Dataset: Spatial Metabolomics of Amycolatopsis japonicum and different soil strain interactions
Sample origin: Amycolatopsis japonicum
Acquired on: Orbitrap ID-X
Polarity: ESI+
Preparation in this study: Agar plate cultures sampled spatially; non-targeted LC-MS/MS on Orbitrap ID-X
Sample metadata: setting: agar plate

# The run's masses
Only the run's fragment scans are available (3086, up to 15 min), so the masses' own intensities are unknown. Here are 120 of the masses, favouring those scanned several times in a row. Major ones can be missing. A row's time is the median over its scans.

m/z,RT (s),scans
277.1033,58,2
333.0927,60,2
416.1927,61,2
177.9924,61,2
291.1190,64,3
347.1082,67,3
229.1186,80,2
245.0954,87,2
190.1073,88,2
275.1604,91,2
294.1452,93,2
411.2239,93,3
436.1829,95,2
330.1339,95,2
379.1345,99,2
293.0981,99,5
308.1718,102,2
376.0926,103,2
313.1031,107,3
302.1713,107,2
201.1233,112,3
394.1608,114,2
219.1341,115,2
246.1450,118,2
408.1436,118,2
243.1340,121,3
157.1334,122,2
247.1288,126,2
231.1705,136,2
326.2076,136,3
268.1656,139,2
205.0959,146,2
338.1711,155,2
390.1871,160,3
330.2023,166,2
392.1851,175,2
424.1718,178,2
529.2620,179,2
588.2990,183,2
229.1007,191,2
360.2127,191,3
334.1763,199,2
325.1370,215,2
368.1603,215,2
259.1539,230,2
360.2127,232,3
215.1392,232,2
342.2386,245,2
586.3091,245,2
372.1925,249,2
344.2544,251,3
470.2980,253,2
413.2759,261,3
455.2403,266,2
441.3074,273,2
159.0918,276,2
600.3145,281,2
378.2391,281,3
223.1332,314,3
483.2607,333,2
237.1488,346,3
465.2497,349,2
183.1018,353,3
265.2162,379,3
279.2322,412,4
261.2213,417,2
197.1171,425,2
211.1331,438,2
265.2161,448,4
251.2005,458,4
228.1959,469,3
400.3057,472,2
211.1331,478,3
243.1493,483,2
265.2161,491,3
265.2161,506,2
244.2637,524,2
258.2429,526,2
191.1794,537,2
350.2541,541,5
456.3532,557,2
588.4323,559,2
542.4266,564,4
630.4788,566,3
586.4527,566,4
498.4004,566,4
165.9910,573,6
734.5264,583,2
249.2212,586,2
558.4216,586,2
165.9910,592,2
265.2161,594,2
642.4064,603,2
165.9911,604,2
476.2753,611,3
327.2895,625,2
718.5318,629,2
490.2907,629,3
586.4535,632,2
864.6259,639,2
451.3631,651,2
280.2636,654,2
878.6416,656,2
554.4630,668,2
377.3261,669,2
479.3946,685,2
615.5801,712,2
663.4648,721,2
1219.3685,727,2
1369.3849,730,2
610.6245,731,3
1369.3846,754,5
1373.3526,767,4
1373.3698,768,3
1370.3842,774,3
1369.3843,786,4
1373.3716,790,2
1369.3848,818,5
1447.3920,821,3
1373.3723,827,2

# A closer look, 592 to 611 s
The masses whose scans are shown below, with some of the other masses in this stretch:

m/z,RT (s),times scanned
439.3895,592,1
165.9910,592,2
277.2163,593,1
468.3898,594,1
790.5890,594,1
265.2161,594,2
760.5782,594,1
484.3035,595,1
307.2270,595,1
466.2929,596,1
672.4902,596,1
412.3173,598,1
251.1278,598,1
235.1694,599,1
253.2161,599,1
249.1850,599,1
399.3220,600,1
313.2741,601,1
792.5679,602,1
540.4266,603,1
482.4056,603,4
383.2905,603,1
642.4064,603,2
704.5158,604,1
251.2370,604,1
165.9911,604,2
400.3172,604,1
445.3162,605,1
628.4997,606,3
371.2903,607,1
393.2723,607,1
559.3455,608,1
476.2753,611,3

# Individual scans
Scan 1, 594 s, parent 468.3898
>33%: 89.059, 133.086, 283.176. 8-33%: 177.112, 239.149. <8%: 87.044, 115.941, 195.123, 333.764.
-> Likely formula C24H50O7 ([M+NH4]+, ion C24H54NO7+). (p = 0.84). Likely class: Organooxygen compounds.
Assigned peaks: 283.176 C12H27O7+; 239.149 C10H23O6+; 195.123 C8H19O5+
Candidates for C24H50O7 [M+NH4]+, with the chance of each: 38% Hexaethylene glycol monododecyl ether, CCCCCCCCCCCCOCCOCCOCCOCCOCCOCCO; 5% CCCCCCCCCCC(C)OCCOCCOCCOCCOCCOCCO (in silico); 57% something else

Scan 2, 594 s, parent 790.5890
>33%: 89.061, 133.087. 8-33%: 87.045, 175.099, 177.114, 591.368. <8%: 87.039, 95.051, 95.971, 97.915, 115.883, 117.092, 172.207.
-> Tentative composition C39H84NO14+. This spectrum alone may not be enough to confirm it. (p = 0.69).
Assigned peaks: 177.114 C11H15NO+•; 172.207 C11H26N+; 89.061 C4H9O2+; 87.045 C4H7O2+

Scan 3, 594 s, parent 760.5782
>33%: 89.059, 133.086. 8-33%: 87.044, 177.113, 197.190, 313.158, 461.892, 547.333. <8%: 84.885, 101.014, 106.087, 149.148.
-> Likely formula C38H78O13 ([M+NH4]+, ion C38H82NO13+). (p = 0.78). Likely class: Organooxygen compounds.
Assigned peaks: 547.333 C24H51O13+; 197.190 C13H25O+; 177.113 C8H17O4+; 133.086 C6H13O3+; 89.059 C4H9O2+; 87.044 C4H7O2+
Candidates for C38H78O13 [M+NH4]+, with the chance of each: 36% CCCCCCCCCCCCCCOCCOCCOCCOCCOCCOCCOCCOCCOCCOCCOCCOCCO; 3% CCCCCCCCCCCCC(C)OCCOCCOCCOCCOCCOCCOCCOCCOCCOCCOCCOCCO (in silico); 61% something else

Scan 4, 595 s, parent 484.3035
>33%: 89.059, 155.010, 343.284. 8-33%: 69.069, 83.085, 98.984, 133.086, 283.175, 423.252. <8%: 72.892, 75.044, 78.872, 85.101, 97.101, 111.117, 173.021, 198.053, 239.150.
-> Composition C22H47NO8P+; not identified further. (p = 0.99). Likely class: Glycerophospholipids.
Assigned peaks: 343.284 C20H39O4+; 198.053 C5H13NO5P+; 173.021 C3H10O6P+; 155.010 C3H8O5P+; 133.086 C6H13O3+; 98.984 H4O4P+; 97.101 C7H13+; 89.059 C4H9O2+; 85.101 C6H13+; 83.085 C6H11+; 75.044 C3H7O2+; 69.069 C5H9+

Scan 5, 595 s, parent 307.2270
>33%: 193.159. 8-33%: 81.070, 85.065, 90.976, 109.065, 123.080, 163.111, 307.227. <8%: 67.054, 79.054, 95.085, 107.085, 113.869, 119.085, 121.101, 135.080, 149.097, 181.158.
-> Composition C19H31O3+; not identified further. (p = 0.99).
Assigned peaks: 307.227 C19H31O3+ precursor; 193.159 C13H21O+; 181.158 C12H21O+; 163.111 C11H15O+; 135.080 C9H11O+; 123.080 C8H11O+; 121.101 C9H13+; 119.085 C9H11+; 109.065 C7H9O+; 107.085 C8H11+; 95.085 C7H11+; 85.065 C5H9O+; 81.070 C6H9+; 79.054 C6H7+; 67.054 C5H7+

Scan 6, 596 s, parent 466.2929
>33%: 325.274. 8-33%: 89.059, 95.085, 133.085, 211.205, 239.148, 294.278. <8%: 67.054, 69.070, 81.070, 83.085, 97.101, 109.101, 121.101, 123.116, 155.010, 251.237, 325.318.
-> [M+H]+ of LPE 17:1, C22H44NO7P (rule-based lipid annotation).
Assigned peaks: 325.274 C20H37O3+; 294.278 C19H36NO+; 251.237 C17H31O+; 211.205 C14H27O+; 155.010 C3H8O5P+; 133.085 C6H13O3+; 109.101 C8H13+; 97.101 C7H13+; 95.085 C7H11+; 89.059 C4H9O2+; 83.085 C6H11+; 81.070 C6H9+; 69.070 C5H9+; 67.054 C5H7+

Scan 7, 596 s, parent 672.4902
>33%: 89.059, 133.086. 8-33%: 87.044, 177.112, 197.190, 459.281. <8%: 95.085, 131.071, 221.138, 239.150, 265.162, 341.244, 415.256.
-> Likely formula C33H66O12 ([M+NH4]+, ion C33H70NO12+). (p = 0.97).
Assigned peaks: 459.281 C20H43O11+; 221.138 C10H21O5+; 197.190 C13H25O+; 177.112 C8H17O4+; 133.086 C6H13O3+; 89.059 C4H9O2+; 87.044 C4H7O2+
Candidates for C33H66O12 [M+NH4]+, with the chance of each: 9% CCCCCCCCCCCCC(=O)OCCOCCOCCOCCOCCOCCOCCOCCOCCOCCO (in silico); 4% CCCCCCCCCCCCCOC(=O)COCCOCCOCCOCCOCCOCCOCCOCCOCCO (in silico); 87% something else

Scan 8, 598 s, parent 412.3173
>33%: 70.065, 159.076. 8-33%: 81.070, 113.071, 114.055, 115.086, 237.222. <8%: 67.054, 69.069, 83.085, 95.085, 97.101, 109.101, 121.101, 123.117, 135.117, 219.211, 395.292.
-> Tentatively the lipid FA 16:1 amide of citrulline (C22H41N3O4, [M+H]+). (p = 0.69).
Assigned peaks: 237.222 C16H29O+; 219.211 C16H27+; 159.076 C6H11N2O3+; 135.117 C10H15+; 121.101 C9H13+; 115.086 C5H11N2O+; 114.055 C5H8NO2+; 113.071 C5H9N2O+; 97.101 C7H13+; 95.085 C7H11+; 83.085 C6H11+; 81.070 C6H9+; 70.065 C4H8N+; 69.069 C5H9+; 67.054 C5H7+

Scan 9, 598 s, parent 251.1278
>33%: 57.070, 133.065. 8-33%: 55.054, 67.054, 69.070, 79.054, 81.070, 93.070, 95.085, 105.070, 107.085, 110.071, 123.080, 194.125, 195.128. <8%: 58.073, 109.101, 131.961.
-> Likely formula C14H18O4 ([M+H]+, ion C14H19O4+). (p = 0.96).
Assigned peaks: 133.065 C9H9O+; 123.080 C8H11O+; 109.101 C8H13+; 107.085 C8H11+; 105.070 C8H9+; 95.085 C7H11+; 93.070 C7H9+; 81.070 C6H9+; 79.054 C6H7+; 69.070 C5H9+; 67.054 C5H7+; 57.070 C4H9+; 55.054 C4H7+

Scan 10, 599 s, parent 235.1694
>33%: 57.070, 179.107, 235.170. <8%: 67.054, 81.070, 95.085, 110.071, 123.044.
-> [M+H]+ of C15H22O2, probably 3,5-Ditert-butyl-4-hydroxybenzaldehyde, CC(C)(C)c1cc(C=O)cc(C(C)(C)C)c1O. (p = 0.86).
Assigned peaks: 235.170 C15H23O2+ precursor; 179.107 C11H15O2+ (*c1cc(C=O)cc(C(C)(C)C)c1O); 123.044 C7H7O2+; 95.085 C7H11+; 81.070 C6H9+; 57.070 C4H9+ (*C(C)(C)C)
Candidates for C15H22O2 [M+H]+, with the chance of each: 86% 3,5-Ditert-butyl-4-hydroxybenzaldehyde, CC(C)(C)c1cc(C=O)cc(C(C)(C)C)c1O; 6% 3,5-Di-tert-butylsalicylaldehyde, CC(C)(C)c1cc(C=O)c(O)c(C(C)(C)C)c1; 8% something else

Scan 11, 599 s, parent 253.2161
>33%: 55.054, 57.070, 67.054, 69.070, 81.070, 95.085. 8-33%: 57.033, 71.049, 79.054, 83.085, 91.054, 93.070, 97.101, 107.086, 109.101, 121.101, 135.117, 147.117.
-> Tentatively the lipid FA 16:1;O (C16H30O3, [M+H-H2O]+). (p = 0.64).
Assigned peaks: 135.117 C10H15+; 121.101 C9H13+; 109.101 C8H13+; 107.086 C8H11+; 97.101 C7H13+; 95.085 C7H11+; 93.070 C7H9+; 91.054 C7H7+; 83.085 C6H11+; 81.070 C6H9+; 79.054 C6H7+; 71.049 C4H7O+; 69.070 C5H9+; 67.054 C5H7+; 57.070 C4H9+; 57.033 C3H5O+; 55.054 C4H7+

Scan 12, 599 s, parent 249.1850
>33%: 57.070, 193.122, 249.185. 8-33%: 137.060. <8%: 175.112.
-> Composition C16H25O2+; not identified further. (p = 1.00).
Assigned peaks: 249.185 C16H25O2+ precursor; 193.122 C12H17O2+ loss of C4H8; 137.060 C8H9O2+; 57.070 C4H9+

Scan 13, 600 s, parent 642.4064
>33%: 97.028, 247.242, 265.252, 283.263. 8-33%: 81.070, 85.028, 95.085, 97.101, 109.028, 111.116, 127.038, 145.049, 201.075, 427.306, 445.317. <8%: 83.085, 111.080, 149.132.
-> Likely formula C30H56O13 ([M+NH4]+, ion C30H60NO13+). (p = 0.99).
Assigned peaks: 445.317 C24H45O7+; 283.263 C18H35O2+; 265.252 C18H33O+; 247.242 C18H31+; 201.075 C9H13O5+; 149.132 C11H17+; 145.049 C6H9O4+; 127.038 C6H7O3+; 111.116 C8H15+; 111.080 C7H11O+; 109.028 C6H5O2+; 97.101 C7H13+; 97.028 C5H5O2+; 95.085 C7H11+; 85.028 C4H5O2+; 83.085 C6H11+; 81.070 C6H9+

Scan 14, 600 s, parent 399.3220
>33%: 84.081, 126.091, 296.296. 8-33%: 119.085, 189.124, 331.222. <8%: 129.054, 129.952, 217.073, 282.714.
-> Likely formula C22H42N2O4 ([M+H]+, ion C22H43N2O4+). (p = 0.98). Likely class: Carboxylic acids and derivatives.
Assigned peaks: 189.124 C8H17N2O3+; 126.091 C7H12NO+; 119.085 C9H11+; 84.081 C5H10N+
Candidates for C22H42N2O4 [M+H]+, with the chance of each: 9% CCCCCCCCCCCCCC(=O)NCCCCC(NC(C)=O)C(=O)O (in silico); 8% CCCCCCCCCCCCCC(=O)NC(CCCCNC(C)=O)C(=O)O (in silico); 83% something else

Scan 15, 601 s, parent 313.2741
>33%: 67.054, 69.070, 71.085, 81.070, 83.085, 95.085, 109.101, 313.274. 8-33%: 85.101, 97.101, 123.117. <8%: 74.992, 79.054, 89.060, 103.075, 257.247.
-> Composition C19H37O3+; not identified further. (p = 1.00). Likely class: Glycerolipids.
Assigned peaks: 313.274 C19H37O3+ precursor; 257.247 C16H33O2+ loss of C3H4O; 123.117 C9H15+; 109.101 C8H13+; 103.075 C5H11O2+; 97.101 C7H13+; 95.085 C7H11+; 85.101 C6H13+; 83.085 C6H11+; 81.070 C6H9+; 79.054 C6H7+; 71.085 C5H11+; 69.070 C5H9+; 67.054 C5H7+

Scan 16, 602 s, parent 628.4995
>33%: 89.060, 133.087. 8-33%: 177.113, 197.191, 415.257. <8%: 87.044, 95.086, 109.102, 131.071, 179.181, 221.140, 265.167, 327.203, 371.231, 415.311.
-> Likely formula C32H66O10 ([M+NH4]+, ion C32H70NO10+). (p = 0.92). Likely class: Organooxygen compounds. This scan alone may not settle the call.
Assigned peaks: 133.087 C6H13O3+; 89.060 C4H9O2+; 87.044 C4H7O2+
Candidates for C32H66O10 [M+NH4]+, with the chance of each: 45% CCCCCCCCCCCCCCOCCOCCOCCOCCOCCOCCOCCOCCOCCO; 55% something else

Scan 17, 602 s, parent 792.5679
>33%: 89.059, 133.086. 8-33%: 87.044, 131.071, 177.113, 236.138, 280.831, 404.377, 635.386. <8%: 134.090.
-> By mass alone: 133.086 C6H13O3+, 131.071 C6H11O3+, 89.059 C4H9O2+, 87.044 C4H7O2+. Possible markers: 133.086 (polyethylene glycol unit), 89.059 (polyethylene glycol unit).

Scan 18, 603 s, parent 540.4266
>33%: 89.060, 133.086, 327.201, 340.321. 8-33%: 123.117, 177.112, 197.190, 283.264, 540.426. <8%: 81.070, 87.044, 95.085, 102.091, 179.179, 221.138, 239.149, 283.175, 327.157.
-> Tentative composition C31H58NO6+. (p = 0.86).
Assigned peaks: 540.426 C31H58NO6+ precursor; 340.321 C21H42NO2+; 283.264 C18H35O2+; 239.149 C10H23O6+; 197.190 C13H25O+; 123.117 C9H15+; 102.091 C5H12NO+; 87.044 C4H7O2+; 81.070 C6H9+

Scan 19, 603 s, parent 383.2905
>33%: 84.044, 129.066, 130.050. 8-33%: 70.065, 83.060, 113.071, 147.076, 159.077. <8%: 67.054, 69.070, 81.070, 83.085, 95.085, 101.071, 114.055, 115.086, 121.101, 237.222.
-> [M+H]+ of FA 16:1 amide of glutamine, C21H38N2O4; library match, given at the level the spectrum supports. Class: N-acyl amide.
Assigned peaks: 147.076 C5H11N2O3+; 130.050 C5H8NO3+; 129.066 C5H9N2O2+; 121.101 C9H13+; 101.071 C4H9N2O+; 95.085 C7H11+; 84.044 C4H6NO+; 83.085 C6H11+; 83.060 C4H7N2+; 81.070 C6H9+

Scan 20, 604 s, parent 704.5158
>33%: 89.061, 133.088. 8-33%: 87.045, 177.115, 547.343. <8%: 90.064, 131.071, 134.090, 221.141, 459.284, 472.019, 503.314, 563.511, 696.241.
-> Tentative composition C34H74NO13+. This scan alone may not settle the call.

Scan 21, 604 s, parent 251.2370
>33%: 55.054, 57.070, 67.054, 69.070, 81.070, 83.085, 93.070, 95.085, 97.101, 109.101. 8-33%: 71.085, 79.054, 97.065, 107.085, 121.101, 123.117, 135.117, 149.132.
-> Composition C17H31O+; not identified further. (p = 1.00).
Assigned peaks: 149.132 C11H17+; 135.117 C10H15+; 123.117 C9H15+; 121.101 C9H13+; 109.101 C8H13+; 107.085 C8H11+; 97.101 C7H13+; 97.065 C6H9O+; 95.085 C7H11+; 93.070 C7H9+; 83.085 C6H11+; 81.070 C6H9+; 79.054 C6H7+; 71.085 C5H11+; 69.070 C5H9+; 67.054 C5H7+; 57.070 C4H9+; 55.054 C4H7+

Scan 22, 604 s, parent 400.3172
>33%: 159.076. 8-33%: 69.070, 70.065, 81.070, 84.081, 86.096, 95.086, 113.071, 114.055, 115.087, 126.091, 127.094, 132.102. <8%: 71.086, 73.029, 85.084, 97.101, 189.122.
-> Formula C21H41N3O4, ion [M+H]+. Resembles Citrulline-C15:0 (CCCCCCCCCCCCCCC(=O)NC(CCCNC(N)=O)C(=O)O) but not peak for peak; possibly an isomer. Chain, branch and double-bond positions are not determined.
Assigned peaks: 159.076 C6H11N2O3+; 115.087 C5H11N2O+; 114.055 C5H8NO2+; 113.071 C5H9N2O+; 97.101 C7H13+; 95.086 C7H11+; 81.070 C6H9+; 71.086 C5H11+; 70.065 C4H8N+; 69.070 C5H9+

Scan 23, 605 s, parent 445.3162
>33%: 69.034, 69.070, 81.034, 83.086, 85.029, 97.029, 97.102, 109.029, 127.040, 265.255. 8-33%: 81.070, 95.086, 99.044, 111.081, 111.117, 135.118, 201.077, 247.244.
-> Tentative composition C24H45O7+. (p = 0.79).
Assigned peaks: 135.118 C10H15+; 127.040 C6H7O3+; 111.117 C8H15+; 111.081 C7H11O+; 109.029 C6H5O2+; 99.044 C5H7O2+; 97.102 C7H13+; 97.029 C5H5O2+; 95.086 C7H11+; 85.029 C4H5O2+; 83.086 C6H11+; 81.070 C6H9+; 81.034 C5H5O+; 69.070 C5H9+; 69.034 C4H5O+

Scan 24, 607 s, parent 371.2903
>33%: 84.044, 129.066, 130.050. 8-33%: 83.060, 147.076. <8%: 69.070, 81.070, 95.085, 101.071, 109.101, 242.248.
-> Likely formula C20H38N2O4 ([M+H]+, ion C20H39N2O4+). (p = 0.99). Likely class: Carboxylic acids and derivatives.
Assigned peaks: 242.248 C15H32NO+; 147.076 C5H11N2O3+; 130.050 C5H8NO3+; 129.066 C5H9N2O2+; 101.071 C4H9N2O+; 95.085 C7H11+; 84.044 C4H6NO+; 83.060 C4H7N2+; 81.070 C6H9+
Candidates for C20H38N2O4 [M+H]+, with the chance of each: 9% 5-amino-5-oxo-2-(pentadecanoylamino)pentanoic acid, CCCCCCCCCCCCCCC(=O)NC(CCC(N)=O)C(=O)O (in silico); 91% something else

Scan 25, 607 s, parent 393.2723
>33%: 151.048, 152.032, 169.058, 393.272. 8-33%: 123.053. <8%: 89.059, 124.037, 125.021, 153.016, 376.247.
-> Elutes with scan 24, and together they fit one molecule, C20H38N2O4, as [M+H]+ there and [M+Na]+ here. That would make the ion C20H38N2NaO4+.
Assigned peaks: 393.272 C20H38N2NaO4+ precursor; 169.058 C5H10N2NaO3+; 152.032 C5H7NNaO3+; 151.048 C5H8N2NaO2+; 124.037 C4H7NNaO2+; 123.053 C4H8N2NaO+
Candidates for C20H38N2O4 [M+Na]+, with the chance of each: 7% 5-amino-5-oxo-2-(pentadecanoylamino)pentanoic acid, CCCCCCCCCCCCCCC(=O)NC(CCC(N)=O)C(=O)O (in silico); 93% something else

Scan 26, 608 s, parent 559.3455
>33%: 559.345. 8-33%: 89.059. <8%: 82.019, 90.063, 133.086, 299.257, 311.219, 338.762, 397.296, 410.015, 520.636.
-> By mass alone: 133.086 C6H13O3+, 89.059 C4H9O2+. Possible markers: 133.086 (polyethylene glycol unit), 89.059 (polyethylene glycol unit).

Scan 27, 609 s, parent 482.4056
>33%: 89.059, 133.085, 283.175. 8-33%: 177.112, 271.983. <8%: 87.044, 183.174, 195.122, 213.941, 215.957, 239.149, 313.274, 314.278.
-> Likely formula C25H52O7 ([M+NH4]+, ion C25H56NO7+). (p = 0.87). Likely class: Organooxygen compounds.
Assigned peaks: 283.175 C12H27O7+; 239.149 C10H23O6+; 195.122 C8H19O5+
Candidates for C25H52O7 [M+NH4]+, with the chance of each: 27% CCCCCCCCCCCCCOCCOCCOCCOCCOCCOCCO; 8% CCCCCCCCCCCC(C)OCCOCCOCCOCCOCCOCCO (in silico); 65% something else

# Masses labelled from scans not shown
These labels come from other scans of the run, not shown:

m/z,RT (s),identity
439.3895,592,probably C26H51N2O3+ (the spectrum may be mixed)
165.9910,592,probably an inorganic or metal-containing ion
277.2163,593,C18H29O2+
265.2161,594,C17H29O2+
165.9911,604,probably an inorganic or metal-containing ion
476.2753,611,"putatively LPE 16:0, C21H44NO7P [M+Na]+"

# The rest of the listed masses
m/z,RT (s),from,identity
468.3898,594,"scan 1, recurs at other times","probably C24H50O7 [M+NH4]+ (perhaps background, or a peak's tail)"
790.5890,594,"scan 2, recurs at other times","tentatively C39H84NO14+ (perhaps background, or a peak's tail)"
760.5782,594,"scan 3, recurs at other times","probably C38H78O13 [M+NH4]+ (perhaps background, or a peak's tail)"
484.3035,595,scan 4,C22H47NO8P+
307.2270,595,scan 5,C19H31O3+
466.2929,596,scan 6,"LPE 17:1, C22H44NO7P [M+H]+"
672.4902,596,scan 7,probably C33H66O12 [M+NH4]+
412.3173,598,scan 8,"tentatively FA 16:1 amide of citrulline, C22H41N3O4 [M+H]+"
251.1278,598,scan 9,probably C14H18O4 [M+H]+
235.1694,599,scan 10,"likely 3,5-Ditert-butyl-4-hydroxybenzaldehyde, C15H22O2 [M+H]+, usually a lab contaminant"
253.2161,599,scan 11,"tentatively FA 16:1;O, C16H30O3 [M+H-H2O]+"
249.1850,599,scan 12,C16H25O2+
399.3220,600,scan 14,probably C22H42N2O4 [M+H]+
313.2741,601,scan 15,C19H37O3+
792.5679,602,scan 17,no label
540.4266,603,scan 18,tentatively C31H58NO6+
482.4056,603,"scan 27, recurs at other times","probably C25H52O7 [M+NH4]+ (perhaps background, or a peak's tail)"
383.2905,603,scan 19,"putatively FA 16:1 amide of glutamine, C21H38N2O4 [M+H]+"
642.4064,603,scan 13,probably C30H56O13 [M+NH4]+
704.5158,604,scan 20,tentatively C34H74NO13+
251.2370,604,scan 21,C17H31O+
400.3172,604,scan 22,"tentatively Citrulline-C15:0 or an isomer, C21H41N3O4 [M+H]+"
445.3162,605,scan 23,tentatively C24H45O7+
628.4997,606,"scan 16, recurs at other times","probably C32H66O10 [M+NH4]+ (perhaps background, or a peak's tail)"
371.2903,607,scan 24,probably C20H38N2O4 [M+H]+
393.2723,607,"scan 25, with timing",probably [M+Na]+ of the molecule that gives 371.2903 (C20H38N2O4)
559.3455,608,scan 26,no label

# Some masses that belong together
- At 607 s, 2 masses probably come from one molecule, C20H38N2O4: 371.2903 [M+H]+ and 393.2723 [M+Na]+.